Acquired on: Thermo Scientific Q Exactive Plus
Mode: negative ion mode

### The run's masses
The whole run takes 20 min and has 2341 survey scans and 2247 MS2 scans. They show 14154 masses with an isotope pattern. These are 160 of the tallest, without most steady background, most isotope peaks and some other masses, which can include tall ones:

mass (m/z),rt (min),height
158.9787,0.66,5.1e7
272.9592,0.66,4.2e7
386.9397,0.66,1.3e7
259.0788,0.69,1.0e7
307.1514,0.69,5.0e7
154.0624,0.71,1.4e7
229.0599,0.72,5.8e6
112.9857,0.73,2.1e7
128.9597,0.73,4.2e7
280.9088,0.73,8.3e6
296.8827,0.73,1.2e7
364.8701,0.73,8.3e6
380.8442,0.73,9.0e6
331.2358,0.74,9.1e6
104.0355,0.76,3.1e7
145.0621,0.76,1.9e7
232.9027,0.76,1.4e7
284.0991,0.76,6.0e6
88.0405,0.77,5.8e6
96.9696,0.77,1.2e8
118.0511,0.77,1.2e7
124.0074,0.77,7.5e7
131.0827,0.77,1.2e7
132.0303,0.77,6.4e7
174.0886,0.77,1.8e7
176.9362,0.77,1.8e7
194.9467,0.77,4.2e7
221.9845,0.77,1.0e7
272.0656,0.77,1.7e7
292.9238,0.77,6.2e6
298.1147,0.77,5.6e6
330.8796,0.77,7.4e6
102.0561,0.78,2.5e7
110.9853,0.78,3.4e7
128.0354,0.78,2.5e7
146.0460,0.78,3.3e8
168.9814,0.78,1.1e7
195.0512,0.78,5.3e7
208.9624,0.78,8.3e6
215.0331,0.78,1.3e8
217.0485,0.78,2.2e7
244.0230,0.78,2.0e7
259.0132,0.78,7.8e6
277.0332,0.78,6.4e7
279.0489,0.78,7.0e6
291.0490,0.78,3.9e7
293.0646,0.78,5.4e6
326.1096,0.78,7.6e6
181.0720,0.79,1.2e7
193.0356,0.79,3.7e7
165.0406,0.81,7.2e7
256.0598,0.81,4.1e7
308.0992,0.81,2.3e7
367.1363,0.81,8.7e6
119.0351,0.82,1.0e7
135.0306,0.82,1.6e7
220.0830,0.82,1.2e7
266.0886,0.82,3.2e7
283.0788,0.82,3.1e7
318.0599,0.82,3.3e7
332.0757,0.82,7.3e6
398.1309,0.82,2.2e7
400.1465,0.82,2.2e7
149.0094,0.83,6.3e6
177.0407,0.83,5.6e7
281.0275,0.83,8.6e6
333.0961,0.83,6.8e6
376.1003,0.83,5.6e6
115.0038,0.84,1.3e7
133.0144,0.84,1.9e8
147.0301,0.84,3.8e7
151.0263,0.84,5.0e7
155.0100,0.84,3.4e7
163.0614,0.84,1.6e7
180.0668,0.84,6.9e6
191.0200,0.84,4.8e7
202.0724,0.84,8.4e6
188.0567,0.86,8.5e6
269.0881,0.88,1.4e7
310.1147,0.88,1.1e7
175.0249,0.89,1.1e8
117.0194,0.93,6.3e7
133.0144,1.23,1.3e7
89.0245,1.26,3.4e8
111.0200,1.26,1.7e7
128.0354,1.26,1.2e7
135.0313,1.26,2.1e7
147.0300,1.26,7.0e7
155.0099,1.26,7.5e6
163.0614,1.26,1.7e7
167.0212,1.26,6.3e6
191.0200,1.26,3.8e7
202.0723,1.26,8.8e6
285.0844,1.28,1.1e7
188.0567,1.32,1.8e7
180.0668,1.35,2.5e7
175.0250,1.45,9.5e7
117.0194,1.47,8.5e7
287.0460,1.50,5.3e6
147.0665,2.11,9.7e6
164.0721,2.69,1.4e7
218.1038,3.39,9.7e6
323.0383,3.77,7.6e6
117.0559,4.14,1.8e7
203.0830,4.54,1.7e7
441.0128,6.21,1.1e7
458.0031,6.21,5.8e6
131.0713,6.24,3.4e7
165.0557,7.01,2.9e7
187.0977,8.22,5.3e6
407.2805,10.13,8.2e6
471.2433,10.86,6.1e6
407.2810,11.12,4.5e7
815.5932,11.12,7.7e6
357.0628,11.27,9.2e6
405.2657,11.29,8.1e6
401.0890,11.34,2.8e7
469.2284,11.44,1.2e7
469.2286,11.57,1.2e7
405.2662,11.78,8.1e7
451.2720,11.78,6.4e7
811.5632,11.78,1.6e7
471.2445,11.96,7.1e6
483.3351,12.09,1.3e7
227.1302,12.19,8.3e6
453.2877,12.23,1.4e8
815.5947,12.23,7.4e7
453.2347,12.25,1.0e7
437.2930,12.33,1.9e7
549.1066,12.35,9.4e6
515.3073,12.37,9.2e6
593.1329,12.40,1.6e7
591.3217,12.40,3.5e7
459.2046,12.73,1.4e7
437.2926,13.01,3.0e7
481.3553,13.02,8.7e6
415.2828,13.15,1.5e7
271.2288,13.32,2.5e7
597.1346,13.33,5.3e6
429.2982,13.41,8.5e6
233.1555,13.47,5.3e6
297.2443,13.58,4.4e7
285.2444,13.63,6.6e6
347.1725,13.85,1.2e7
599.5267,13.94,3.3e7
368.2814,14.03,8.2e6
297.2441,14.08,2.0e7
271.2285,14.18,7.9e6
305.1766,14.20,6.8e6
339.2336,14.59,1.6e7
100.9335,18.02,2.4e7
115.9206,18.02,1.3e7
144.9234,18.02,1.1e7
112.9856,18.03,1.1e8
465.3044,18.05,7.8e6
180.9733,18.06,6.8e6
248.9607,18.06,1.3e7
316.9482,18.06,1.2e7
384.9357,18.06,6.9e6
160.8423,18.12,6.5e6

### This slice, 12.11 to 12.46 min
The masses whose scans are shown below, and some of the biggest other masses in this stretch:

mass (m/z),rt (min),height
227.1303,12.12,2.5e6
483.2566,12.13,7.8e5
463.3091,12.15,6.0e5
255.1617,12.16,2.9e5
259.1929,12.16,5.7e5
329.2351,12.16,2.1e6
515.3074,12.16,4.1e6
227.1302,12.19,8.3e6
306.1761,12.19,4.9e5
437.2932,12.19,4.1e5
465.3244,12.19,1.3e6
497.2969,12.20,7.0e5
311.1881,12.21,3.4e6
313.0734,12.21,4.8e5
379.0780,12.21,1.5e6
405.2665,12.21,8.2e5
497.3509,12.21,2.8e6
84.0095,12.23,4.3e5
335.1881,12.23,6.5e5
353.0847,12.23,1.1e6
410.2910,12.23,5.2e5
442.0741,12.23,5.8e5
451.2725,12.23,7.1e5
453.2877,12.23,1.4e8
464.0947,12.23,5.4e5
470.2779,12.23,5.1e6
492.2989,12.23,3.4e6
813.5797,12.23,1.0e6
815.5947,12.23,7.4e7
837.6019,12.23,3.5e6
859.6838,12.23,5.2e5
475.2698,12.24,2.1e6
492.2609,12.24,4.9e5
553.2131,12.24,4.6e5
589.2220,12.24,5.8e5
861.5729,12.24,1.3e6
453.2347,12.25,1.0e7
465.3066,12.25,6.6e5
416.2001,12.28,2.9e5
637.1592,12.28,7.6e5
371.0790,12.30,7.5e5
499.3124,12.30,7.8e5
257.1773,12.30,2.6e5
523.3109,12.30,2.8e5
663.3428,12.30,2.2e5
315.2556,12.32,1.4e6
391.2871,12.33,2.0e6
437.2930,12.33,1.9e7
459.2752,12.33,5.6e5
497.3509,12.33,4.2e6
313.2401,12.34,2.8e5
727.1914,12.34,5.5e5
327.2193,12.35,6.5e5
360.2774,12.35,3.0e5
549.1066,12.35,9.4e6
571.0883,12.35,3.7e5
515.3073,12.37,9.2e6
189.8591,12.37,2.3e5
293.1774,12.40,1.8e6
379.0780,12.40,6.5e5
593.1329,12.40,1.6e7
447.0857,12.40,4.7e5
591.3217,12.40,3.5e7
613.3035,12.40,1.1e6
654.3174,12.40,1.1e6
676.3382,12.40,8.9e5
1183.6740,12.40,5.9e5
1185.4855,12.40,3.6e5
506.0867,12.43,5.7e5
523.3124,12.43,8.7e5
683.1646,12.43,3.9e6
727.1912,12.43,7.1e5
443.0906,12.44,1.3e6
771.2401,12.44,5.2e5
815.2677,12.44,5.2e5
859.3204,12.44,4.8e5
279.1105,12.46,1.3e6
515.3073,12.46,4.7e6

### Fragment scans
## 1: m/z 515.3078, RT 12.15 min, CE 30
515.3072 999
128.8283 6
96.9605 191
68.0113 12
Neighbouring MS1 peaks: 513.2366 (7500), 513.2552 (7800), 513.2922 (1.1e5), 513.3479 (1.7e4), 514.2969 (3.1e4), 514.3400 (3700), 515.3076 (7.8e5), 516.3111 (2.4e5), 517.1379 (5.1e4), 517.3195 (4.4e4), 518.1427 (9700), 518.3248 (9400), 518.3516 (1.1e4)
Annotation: C27H47O7S-; most likely C27H48O7S as [M-H]-. No structure assigned. Likely class: Steroids and steroid derivatives.
Ranked candidates for C27H48O7S [M-H]-:
0.15 CC(CO)CCCC(C)C1CCC2C3C(O)CC4C(O)C(OS(=O)(=O)O)CCC4(C)C3CCC12C
0.11 CC(CCCC(C)C1CCC2C3C(O)CC4C(O)C(O)CCC4(C)C3CCC12C)COS(=O)(=O)O
0.06 CC(C)C(CCC(C)C1CC(O)C2C3CC(O)C4CC(O)CCC4(C)C3CCC12C)OS(=O)(=O)O
0.04 CC(CCCC(C)C1CCC2C1(C)CCC1C3(C)CCC(O)CC3CC(O)C12O)COS(=O)(=O)O
0.64 other
Annotated peaks:
515.3072 C27H47O7S- (precursor)
96.9605 HO4S-

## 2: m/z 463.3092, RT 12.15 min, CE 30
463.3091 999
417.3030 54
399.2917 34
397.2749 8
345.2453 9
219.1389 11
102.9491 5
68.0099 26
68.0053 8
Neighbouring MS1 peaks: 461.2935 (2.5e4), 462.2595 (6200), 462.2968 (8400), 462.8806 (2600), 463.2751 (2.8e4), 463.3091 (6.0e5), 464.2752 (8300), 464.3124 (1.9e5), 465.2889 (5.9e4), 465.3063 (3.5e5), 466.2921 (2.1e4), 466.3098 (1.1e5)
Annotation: Ion formula probably C27H43O6-.

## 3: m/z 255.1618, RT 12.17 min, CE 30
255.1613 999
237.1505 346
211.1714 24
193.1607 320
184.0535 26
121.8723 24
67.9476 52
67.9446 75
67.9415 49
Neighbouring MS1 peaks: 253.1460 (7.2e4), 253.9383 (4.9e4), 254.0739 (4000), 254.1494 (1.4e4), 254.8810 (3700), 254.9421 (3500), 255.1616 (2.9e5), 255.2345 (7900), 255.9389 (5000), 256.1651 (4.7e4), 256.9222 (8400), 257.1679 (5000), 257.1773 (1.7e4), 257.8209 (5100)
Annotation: C14H23O4-; most likely C14H24O4 as [M-H]-. No structure assigned. This scan alone may not settle the call.
Annotated peaks:
255.1613 C14H23O4- (precursor)
237.1505 C14H21O3- loss of H2O
193.1607 C13H21O- loss of CH2O3

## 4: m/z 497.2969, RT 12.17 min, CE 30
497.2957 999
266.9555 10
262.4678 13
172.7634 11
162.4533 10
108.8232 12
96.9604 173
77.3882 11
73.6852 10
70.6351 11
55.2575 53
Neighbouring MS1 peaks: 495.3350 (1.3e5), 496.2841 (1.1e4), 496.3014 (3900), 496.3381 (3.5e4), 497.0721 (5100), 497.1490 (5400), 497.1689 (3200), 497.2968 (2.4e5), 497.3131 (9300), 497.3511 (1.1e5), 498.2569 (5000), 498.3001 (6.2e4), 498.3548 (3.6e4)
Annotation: Ion formula probably C27H45O6S-. This scan alone may not settle the call.
Ranked candidates for C27H46O6S [M-H]-:
0.06 C=C(C)CCCC(COS(=O)(=O)O)C1CCC2C3CCC4C(O)C(O)CCC4(C)C3CCC12C
0.06 CC(C)CCCC(CO)C1CCC2C3CC=C4C(O)C(OS(=O)(=O)O)CCC4(C)C3CCC12C
0.05 CC(C)CCCC(COS(=O)(=O)O)C1CCC2C3CC=C4C(O)C(O)CCC4(C)C3CCC12C
0.03 CC(C)C(CCC(C)C1CCC2C3C(O)CC4CC(=O)CCC4(C)C3CCC12C)OS(=O)(=O)O (in silico)
0.80 other
Annotated peaks:
497.2957 C27H45O6S- (precursor)
96.9604 HO4S-

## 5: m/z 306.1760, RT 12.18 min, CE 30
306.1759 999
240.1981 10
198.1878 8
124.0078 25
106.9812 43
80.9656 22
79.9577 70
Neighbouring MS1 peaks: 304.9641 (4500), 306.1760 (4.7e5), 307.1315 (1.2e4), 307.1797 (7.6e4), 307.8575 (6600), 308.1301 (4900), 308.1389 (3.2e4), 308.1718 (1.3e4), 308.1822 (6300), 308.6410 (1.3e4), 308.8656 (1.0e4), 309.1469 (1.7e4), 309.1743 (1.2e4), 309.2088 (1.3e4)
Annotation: [M-H]- of C14H29NO4S; probably Tau-C12:0, CCCCCCCCCCCC(=O)NCCS(=O)(=O)O or a near isomer. Likely class: Fatty Acyls.
Ranked candidates for C14H29NO4S [M-H]-:
0.47 Tau-C12:0, CCCCCCCCCCCC(=O)NCCS(=O)(=O)O
0.53 other
Annotated peaks:
306.1759 C14H28NO4S- (precursor)
124.0078 C2H6NO3S- loss of C12H22O
106.9812 C2H3O3S- loss of C12H25NO
80.9656 HO3S-

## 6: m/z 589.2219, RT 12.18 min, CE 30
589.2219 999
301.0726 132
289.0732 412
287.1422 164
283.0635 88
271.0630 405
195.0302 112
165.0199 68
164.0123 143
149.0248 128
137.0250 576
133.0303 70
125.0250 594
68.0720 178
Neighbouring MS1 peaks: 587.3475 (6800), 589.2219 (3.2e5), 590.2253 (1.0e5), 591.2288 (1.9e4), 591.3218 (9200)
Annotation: No confident formula. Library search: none.

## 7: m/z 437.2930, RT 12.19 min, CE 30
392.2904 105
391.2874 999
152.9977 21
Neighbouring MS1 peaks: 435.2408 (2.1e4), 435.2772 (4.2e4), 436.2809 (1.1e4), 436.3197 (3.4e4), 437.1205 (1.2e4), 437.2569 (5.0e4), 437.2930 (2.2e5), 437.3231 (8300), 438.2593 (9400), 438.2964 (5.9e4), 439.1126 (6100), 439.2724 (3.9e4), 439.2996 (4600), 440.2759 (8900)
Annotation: Composition C25H41O6-; not identified further. This scan alone may not settle the call.

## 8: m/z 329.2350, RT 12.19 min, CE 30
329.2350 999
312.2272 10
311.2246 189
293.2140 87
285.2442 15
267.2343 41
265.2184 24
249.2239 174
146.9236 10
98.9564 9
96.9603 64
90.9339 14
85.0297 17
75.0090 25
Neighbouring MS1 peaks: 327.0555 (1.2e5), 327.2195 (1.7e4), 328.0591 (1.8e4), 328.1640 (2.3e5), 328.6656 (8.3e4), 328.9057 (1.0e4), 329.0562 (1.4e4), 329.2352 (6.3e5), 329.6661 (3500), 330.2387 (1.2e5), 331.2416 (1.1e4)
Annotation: Composition C18H33O5-; not identified further. This scan alone may not settle the call.

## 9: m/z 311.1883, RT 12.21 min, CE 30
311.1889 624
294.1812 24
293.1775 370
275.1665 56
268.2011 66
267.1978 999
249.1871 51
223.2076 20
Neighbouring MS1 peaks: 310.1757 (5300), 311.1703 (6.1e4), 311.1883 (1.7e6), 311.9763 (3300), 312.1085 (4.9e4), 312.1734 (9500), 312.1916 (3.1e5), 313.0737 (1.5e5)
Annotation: Mass differences fit H2O to 293.1775, CO2 to 267.1978. No confident formula. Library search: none.

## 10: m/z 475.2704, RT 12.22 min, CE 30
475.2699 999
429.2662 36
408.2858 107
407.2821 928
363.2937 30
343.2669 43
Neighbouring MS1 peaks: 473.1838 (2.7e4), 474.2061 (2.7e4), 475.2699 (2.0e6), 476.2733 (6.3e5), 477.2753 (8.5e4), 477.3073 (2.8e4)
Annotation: Composition C25H40NaO7-; not identified further. Another ion of the same compound would help confirm this.

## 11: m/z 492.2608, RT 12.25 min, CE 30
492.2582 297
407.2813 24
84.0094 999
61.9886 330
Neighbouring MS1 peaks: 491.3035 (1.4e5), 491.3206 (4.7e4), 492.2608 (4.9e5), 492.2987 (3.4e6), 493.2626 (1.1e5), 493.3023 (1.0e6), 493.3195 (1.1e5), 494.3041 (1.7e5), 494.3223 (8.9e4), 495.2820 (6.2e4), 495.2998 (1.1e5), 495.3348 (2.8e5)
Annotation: Formula candidates: C26H38NO8- 0.89. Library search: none. The spectrum may be mixed.

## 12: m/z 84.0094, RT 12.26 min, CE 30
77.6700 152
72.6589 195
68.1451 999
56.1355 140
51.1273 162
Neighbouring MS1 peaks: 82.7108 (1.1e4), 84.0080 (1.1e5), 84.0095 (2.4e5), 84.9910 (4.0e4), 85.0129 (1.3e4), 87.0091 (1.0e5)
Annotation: Ion formula probably C3H2NO2-. This scan alone may not settle the call. Some main peaks are unassigned, so the spectrum may be mixed.

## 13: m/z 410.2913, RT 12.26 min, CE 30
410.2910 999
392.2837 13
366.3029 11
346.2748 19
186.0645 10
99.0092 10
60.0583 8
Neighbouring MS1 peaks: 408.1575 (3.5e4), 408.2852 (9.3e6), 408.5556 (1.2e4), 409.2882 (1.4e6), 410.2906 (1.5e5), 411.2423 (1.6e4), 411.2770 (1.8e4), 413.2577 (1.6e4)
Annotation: Ion formula probably C23H40NO5-.
Annotated peaks:
410.2910 C23H40NO5- (precursor)
346.2748 C22H36NO2- loss of CH2O2 + H2O
99.0092 C4H3O3-

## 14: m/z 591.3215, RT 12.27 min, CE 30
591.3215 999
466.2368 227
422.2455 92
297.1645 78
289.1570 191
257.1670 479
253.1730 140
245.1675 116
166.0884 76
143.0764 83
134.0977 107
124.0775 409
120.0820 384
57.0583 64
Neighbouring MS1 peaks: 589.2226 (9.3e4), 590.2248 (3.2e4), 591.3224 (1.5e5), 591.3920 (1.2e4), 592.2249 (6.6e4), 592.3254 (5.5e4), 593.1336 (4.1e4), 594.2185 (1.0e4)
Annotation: C33H43N4O6-; most likely C33H44N4O6 as [M-H]-. No structure assigned. Likely class: Tetrapyrroles and derivatives.
Ranked candidates for C33H44N4O6 [M-H]-:
0.43 Urobilinogen, CCC1=C(C)C(Cc2[nH]c(Cc3[nH]c(CC4NC(=O)C(C)=C4CC)c(C)c3CCC(=O)O)c(CCC(=O)O)c2C)NC1=O
0.06 CCC1=C(C)C(Cc2[nH]c(Cc3[nH]c(CC4NC(=O)C(CC)=C4C)c(C)c3CCC(=O)O)c(CCC(=O)O)c2C)NC1=O
0.51 other
Annotated peaks:
591.3215 C33H43N4O6- (precursor)
466.2368 C28H34O6-•
422.2455 C25H32N3O3- loss of C8H11NO3
297.1645 C23H21-
166.0884 C9H12NO2-
134.0977 C9H12N-
124.0775 C7H10NO-
120.0820 C8H10N-

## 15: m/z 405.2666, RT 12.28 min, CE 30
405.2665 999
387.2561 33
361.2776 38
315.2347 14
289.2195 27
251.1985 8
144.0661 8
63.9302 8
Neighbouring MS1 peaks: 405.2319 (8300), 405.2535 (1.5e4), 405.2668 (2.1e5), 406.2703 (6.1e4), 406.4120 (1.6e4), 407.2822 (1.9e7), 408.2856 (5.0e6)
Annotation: Composition C24H37O5-; not identified further. This scan alone may not settle the call.

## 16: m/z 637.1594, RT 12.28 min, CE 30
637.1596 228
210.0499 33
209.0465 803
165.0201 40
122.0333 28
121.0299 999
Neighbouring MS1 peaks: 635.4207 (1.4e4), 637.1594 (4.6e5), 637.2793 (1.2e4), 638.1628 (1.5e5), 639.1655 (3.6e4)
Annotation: [M-H]- of C32H30O14; best candidate, uncertain: O=C(OCCO)c1ccc(C(=O)OCCOC(=O)c2ccc(C(=O)OCCOC(=O)c3ccc(C(=O)OCCO)cc3)cc2)cc1.
Ranked candidates for C32H30O14 [M-H]-:
0.68 O=C(OCCO)c1ccc(C(=O)OCCOC(=O)c2ccc(C(=O)OCCOC(=O)c3ccc(C(=O)OCCO)cc3)cc2)cc1
0.05 O=C(OCCO)c1cccc(C(=O)OCCOC(=O)c2ccc(C(=O)OCCOC(=O)c3cccc(C(=O)OCCO)c3)cc2)c1
0.27 other
Annotated peaks:
637.1596 C32H29O14- (precursor)
209.0465 C10H9O5-
121.0299 C7H5O2-

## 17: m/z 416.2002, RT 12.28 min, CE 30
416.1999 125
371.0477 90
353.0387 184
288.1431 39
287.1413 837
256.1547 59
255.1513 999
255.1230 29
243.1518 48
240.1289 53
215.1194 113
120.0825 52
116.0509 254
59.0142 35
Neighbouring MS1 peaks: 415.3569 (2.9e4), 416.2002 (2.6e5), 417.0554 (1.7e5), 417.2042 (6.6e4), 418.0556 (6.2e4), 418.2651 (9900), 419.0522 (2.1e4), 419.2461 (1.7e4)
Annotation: C25H26N3O3-; most likely C25H27N3O3 as [M-H]-. No structure assigned.

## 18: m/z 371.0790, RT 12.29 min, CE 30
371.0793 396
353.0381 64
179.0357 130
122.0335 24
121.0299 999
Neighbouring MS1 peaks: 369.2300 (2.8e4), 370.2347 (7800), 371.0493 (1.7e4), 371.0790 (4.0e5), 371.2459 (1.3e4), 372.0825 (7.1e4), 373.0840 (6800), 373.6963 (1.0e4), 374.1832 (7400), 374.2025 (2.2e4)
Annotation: C19H15O8-; most likely C19H16O8 as [M-H]-. No structure assigned.
Annotated peaks:
371.0793 C19H15O8- (precursor)
179.0357 C9H7O4- loss of C10H8O4
121.0299 C7H5O2-

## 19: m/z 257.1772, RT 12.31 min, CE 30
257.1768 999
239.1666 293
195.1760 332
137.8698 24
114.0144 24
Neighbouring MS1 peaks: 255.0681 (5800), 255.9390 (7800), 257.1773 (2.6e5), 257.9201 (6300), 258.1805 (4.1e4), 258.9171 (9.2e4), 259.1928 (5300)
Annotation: C14H25O4-; most likely C14H26O4 as [M-H]-. No structure assigned. This scan alone may not settle the call.
Annotated peaks:
257.1768 C14H25O4- (precursor)
195.1760 C13H23O- loss of CH2O3

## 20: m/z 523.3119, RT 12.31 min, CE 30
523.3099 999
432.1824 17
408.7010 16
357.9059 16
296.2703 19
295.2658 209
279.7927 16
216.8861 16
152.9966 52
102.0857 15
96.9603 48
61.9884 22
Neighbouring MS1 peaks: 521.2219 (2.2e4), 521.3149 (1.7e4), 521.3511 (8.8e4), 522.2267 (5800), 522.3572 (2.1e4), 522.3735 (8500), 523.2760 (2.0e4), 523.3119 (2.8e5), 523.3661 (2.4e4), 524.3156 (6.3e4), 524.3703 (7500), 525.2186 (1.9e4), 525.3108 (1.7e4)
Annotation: Ion formula probably C29H47O6S-. This scan alone may not settle the call.

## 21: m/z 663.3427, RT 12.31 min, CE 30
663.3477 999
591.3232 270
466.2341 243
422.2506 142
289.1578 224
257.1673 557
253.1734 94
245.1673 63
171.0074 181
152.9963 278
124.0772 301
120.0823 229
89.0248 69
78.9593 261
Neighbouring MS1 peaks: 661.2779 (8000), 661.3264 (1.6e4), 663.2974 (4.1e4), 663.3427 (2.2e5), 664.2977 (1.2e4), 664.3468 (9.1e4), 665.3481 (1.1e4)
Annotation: No confident formula. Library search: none.

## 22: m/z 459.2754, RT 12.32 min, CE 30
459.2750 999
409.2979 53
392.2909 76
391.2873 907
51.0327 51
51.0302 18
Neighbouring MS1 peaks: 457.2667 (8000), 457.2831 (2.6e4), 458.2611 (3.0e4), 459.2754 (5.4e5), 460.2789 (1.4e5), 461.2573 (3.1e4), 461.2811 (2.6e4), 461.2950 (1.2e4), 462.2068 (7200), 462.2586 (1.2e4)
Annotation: Ion formula probably C25H40NaO6-. Another ion of the same compound would help confirm this.

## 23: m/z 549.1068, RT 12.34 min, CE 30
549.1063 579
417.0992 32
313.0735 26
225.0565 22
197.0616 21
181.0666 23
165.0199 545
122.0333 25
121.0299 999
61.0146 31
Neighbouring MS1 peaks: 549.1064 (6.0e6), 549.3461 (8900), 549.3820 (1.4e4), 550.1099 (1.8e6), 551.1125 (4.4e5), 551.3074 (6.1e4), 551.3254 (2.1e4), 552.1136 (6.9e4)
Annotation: Tentatively O=C(O)c1ccc(C(=O)OCCOC(=O)c2ccc(C(=O)OCCOC(=O)c3ccc(C(=O)O)cc3)cc2)cc1 or a related isomer (C28H22O12, [M-H]-).
Ranked candidates for C28H22O12 [M-H]-:
0.38 O=C(O)c1ccc(C(=O)OCCOC(=O)c2ccc(C(=O)OCCOC(=O)c3ccc(C(=O)O)cc3)cc2)cc1
0.62 other
Annotated peaks:
549.1063 C28H21O12- (precursor)
165.0199 C8H5O4-
121.0299 C7H5O2-

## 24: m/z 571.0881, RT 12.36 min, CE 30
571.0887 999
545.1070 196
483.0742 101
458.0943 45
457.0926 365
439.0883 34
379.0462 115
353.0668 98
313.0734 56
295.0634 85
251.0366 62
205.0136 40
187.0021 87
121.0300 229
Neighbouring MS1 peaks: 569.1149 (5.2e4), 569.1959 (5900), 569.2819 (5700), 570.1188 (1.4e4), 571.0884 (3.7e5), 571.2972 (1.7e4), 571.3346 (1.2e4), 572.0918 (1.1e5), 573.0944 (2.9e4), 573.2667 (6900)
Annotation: Appears at about the same time as scan 23, and the two masses fit one molecule, C28H22O12, as [M-H]- there and [M+Na-2H]- here. So this ion is probably C28H20NaO12-.
Annotated peaks:
571.0887 C28H20NaO12- (precursor)
457.0926 C26H17O8- loss of C2H3NaO4
379.0462 C20H11O8- loss of C8H9NaO4
353.0668 C19H13O7-
121.0300 C7H5O2-

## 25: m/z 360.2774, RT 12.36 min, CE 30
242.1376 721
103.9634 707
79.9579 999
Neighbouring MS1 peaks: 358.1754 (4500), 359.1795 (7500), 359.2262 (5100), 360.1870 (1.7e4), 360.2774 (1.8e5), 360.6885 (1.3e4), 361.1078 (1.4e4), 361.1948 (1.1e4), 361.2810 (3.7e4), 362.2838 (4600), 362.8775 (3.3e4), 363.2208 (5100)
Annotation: Ion formula probably C19H38NO5-. This scan alone may not settle the call.

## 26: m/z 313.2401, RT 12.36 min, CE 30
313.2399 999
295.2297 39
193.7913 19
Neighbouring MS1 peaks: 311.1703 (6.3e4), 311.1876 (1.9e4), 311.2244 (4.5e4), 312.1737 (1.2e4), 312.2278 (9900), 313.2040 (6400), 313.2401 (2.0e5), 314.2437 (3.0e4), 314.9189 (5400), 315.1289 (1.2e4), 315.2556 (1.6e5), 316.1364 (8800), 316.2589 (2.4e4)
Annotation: Composition C18H33O4-; not identified further. This scan alone may not settle the call.

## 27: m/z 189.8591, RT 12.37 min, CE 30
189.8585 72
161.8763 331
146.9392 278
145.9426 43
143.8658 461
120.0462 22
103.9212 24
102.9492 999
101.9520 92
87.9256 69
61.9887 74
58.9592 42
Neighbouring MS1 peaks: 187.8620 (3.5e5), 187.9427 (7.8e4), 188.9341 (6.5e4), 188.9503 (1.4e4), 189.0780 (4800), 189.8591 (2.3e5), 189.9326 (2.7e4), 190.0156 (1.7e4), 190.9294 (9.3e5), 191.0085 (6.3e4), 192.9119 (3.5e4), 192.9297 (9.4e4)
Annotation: Likely inorganic or metal-containing ion.

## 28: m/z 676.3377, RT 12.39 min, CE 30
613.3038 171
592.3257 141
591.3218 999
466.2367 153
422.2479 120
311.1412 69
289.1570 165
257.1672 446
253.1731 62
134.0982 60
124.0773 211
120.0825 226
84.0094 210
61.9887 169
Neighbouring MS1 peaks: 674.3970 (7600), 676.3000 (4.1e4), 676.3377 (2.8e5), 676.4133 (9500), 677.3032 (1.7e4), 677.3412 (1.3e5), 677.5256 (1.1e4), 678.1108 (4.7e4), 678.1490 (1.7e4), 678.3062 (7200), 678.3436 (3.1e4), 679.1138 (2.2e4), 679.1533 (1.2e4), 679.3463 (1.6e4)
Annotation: No confident formula. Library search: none.

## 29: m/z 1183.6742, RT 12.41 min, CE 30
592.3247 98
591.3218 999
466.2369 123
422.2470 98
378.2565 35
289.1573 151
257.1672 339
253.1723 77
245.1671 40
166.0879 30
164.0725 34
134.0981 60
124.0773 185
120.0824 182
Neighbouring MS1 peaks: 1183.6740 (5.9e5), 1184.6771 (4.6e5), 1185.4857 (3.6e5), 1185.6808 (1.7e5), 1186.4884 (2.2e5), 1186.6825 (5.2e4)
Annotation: No confident formula. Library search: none.

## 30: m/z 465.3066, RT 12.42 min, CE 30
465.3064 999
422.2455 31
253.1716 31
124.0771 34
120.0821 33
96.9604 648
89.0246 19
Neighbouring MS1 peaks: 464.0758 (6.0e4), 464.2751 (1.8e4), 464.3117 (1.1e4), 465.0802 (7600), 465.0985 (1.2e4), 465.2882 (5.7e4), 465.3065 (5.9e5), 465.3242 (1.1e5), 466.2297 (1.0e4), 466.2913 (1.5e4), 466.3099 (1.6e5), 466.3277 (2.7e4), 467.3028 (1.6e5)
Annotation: Tentatively cholesterol sulfate, CC(C)CCCC(C)C1CCC2C3CC=C4CC(OS(=O)(=O)O)CCC4(C)C3CCC12C or a related isomer (C27H46O4S, [M-H]-). Likely class: Steroids and steroid derivatives. This scan alone may not settle the call.
Ranked candidates for C27H46O4S [M-H]-:
0.25 cholesterol sulfate, CC(C)CCCC(C)C1CCC2C3CC=C4CC(OS(=O)(=O)O)CCC4(C)C3CCC12C
0.04 CC(CCC(C)(C)C)C1CCC2C3CC=C4CC(OS(=O)(=O)O)CCC4(C)C3CCC12C
0.71 other
Annotated peaks:
465.3064 C27H45O4S- (precursor)
96.9604 HO4S-

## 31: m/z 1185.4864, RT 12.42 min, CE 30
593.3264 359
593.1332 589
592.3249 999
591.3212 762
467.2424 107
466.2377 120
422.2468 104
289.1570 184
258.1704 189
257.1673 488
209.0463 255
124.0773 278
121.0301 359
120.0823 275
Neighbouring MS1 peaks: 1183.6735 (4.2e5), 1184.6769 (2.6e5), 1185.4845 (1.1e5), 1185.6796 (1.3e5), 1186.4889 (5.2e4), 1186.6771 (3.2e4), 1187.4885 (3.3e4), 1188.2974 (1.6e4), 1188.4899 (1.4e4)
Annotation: No confident formula. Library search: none. The spectrum may be mixed.

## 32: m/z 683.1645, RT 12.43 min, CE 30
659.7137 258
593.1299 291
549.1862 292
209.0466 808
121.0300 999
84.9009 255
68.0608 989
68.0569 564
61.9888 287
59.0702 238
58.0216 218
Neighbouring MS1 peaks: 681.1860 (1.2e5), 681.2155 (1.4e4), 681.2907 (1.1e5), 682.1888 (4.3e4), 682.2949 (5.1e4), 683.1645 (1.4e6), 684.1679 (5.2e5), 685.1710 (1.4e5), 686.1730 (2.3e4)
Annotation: Ion formula probably C33H31O16-. This scan alone may not settle the call. Some main peaks are unassigned, so the spectrum may be mixed.

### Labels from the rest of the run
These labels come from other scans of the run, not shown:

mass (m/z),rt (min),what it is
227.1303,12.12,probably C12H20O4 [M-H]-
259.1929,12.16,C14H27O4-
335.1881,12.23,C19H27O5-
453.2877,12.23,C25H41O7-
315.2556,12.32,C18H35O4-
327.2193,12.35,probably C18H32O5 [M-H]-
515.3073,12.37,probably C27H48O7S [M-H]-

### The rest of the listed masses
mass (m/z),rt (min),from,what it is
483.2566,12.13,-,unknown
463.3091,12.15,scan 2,tentatively C27H43O6-
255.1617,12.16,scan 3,probably C14H24O4 [M-H]-
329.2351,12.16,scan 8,probably C18H33O5-
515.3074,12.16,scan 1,probably C27H48O7S [M-H]-
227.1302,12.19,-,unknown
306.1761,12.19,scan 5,"likely Tau-C12:0 or an isomer, C14H29NO4S [M-H]-"
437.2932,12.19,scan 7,probably C25H41O6-
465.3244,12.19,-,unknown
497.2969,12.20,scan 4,tentatively C27H45O6S-
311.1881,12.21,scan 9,unknown
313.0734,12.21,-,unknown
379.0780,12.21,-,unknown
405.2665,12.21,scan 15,probably C24H37O5-
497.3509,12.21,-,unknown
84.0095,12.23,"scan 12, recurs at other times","tentatively C3H2NO2- (the spectrum may be mixed) (perhaps background, or a peak's tail)"
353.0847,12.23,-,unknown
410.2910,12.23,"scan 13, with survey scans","probably an isotope peak of 407.2818, and not the ion that its scan alone suggests"
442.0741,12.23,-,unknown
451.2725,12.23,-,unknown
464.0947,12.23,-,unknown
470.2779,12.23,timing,probably [M+NO3]- of the molecule that gives 453.2877 (C24H40O5)
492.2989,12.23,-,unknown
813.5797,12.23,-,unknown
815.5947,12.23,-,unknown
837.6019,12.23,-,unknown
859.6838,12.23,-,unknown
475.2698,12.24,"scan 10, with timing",probably [M-H+HCOONa]- of the molecule that gives 453.2877 (C24H40O5)
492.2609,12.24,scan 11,unknown
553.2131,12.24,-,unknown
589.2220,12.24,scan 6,unknown
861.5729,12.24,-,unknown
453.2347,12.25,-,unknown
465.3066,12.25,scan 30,"tentatively cholesterol sulfate or an isomer, C27H46O4S [M-H]-"
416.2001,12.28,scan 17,probably C25H27N3O3 [M-H]-
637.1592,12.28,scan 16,"tentatively O=C(OCCO)c1ccc(C(=O)OCCOC(=O)c2ccc(C(=O)OCCOC(=O)c3ccc(C(=O)OCCO)cc3)cc2)cc1, C32H30O14 [M-H]-, usually a lab contaminant"
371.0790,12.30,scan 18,probably C19H16O8 [M-H]-
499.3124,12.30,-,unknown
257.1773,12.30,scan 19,probably C14H26O4 [M-H]-
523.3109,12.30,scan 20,tentatively C29H47O6S-
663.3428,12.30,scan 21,unknown
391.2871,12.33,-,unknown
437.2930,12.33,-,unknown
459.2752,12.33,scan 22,tentatively C25H40NaO6-
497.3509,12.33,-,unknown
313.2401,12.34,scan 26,probably C18H33O4-
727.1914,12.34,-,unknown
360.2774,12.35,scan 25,tentatively C19H38NO5-
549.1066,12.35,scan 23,"tentatively O=C(O)c1ccc(C(=O)OCCOC(=O)c2ccc(C(=O)OCCOC(=O)c3ccc(C(=O)O)cc3)cc2)cc1 or an isomer, C28H22O12 [M-H]-, usually a lab contaminant"
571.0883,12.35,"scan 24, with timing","probably [M+Na-2H]- of the molecule that gives 549.1066 (C28H22O12), usually a lab contaminant"
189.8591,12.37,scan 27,probably an inorganic or metal-containing ion
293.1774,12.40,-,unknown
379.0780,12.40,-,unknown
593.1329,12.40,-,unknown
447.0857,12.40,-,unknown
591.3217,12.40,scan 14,probably C33H44N4O6 [M-H]-
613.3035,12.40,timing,probably [M+Na-2H]- of the molecule that gives 591.3217 (C33H44N4O6)
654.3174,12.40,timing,probably [M+NO3]- of the molecule that gives 591.3217 (C33H44N4O6)
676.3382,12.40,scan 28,unknown
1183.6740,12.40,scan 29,unknown
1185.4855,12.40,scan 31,unknown
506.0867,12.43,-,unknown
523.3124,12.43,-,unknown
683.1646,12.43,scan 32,tentatively C33H31O16- (the spectrum may be mixed)
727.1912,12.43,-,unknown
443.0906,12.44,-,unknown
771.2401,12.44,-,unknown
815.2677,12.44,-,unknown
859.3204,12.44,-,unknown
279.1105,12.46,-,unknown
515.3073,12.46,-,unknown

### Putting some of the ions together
- At 12.23 min, 3 masses probably come from one molecule, C24H40O5: 453.2877 [M+HCOO]-, 470.2779 [M+NO3]- and 475.2698 [M-H+HCOONa]-.
- At 12.35 min, 2 masses probably come from one molecule, tentatively O=C(O)c1ccc(C(=O)OCCOC(=O)c2ccc(C(=O)OCCOC(=O)c3ccc(C(=O)O)cc3)cc2)cc1 or an isomer (C28H22O12), usually a lab contaminant: 549.1066 [M-H]- and 571.0883 [M+Na-2H]-.
- At 12.40 min, 3 masses probably come from one molecule, C33H44N4O6: 591.3217 [M-H]-, 654.3174 [M+NO3]- and 613.3035 [M+Na-2H]-.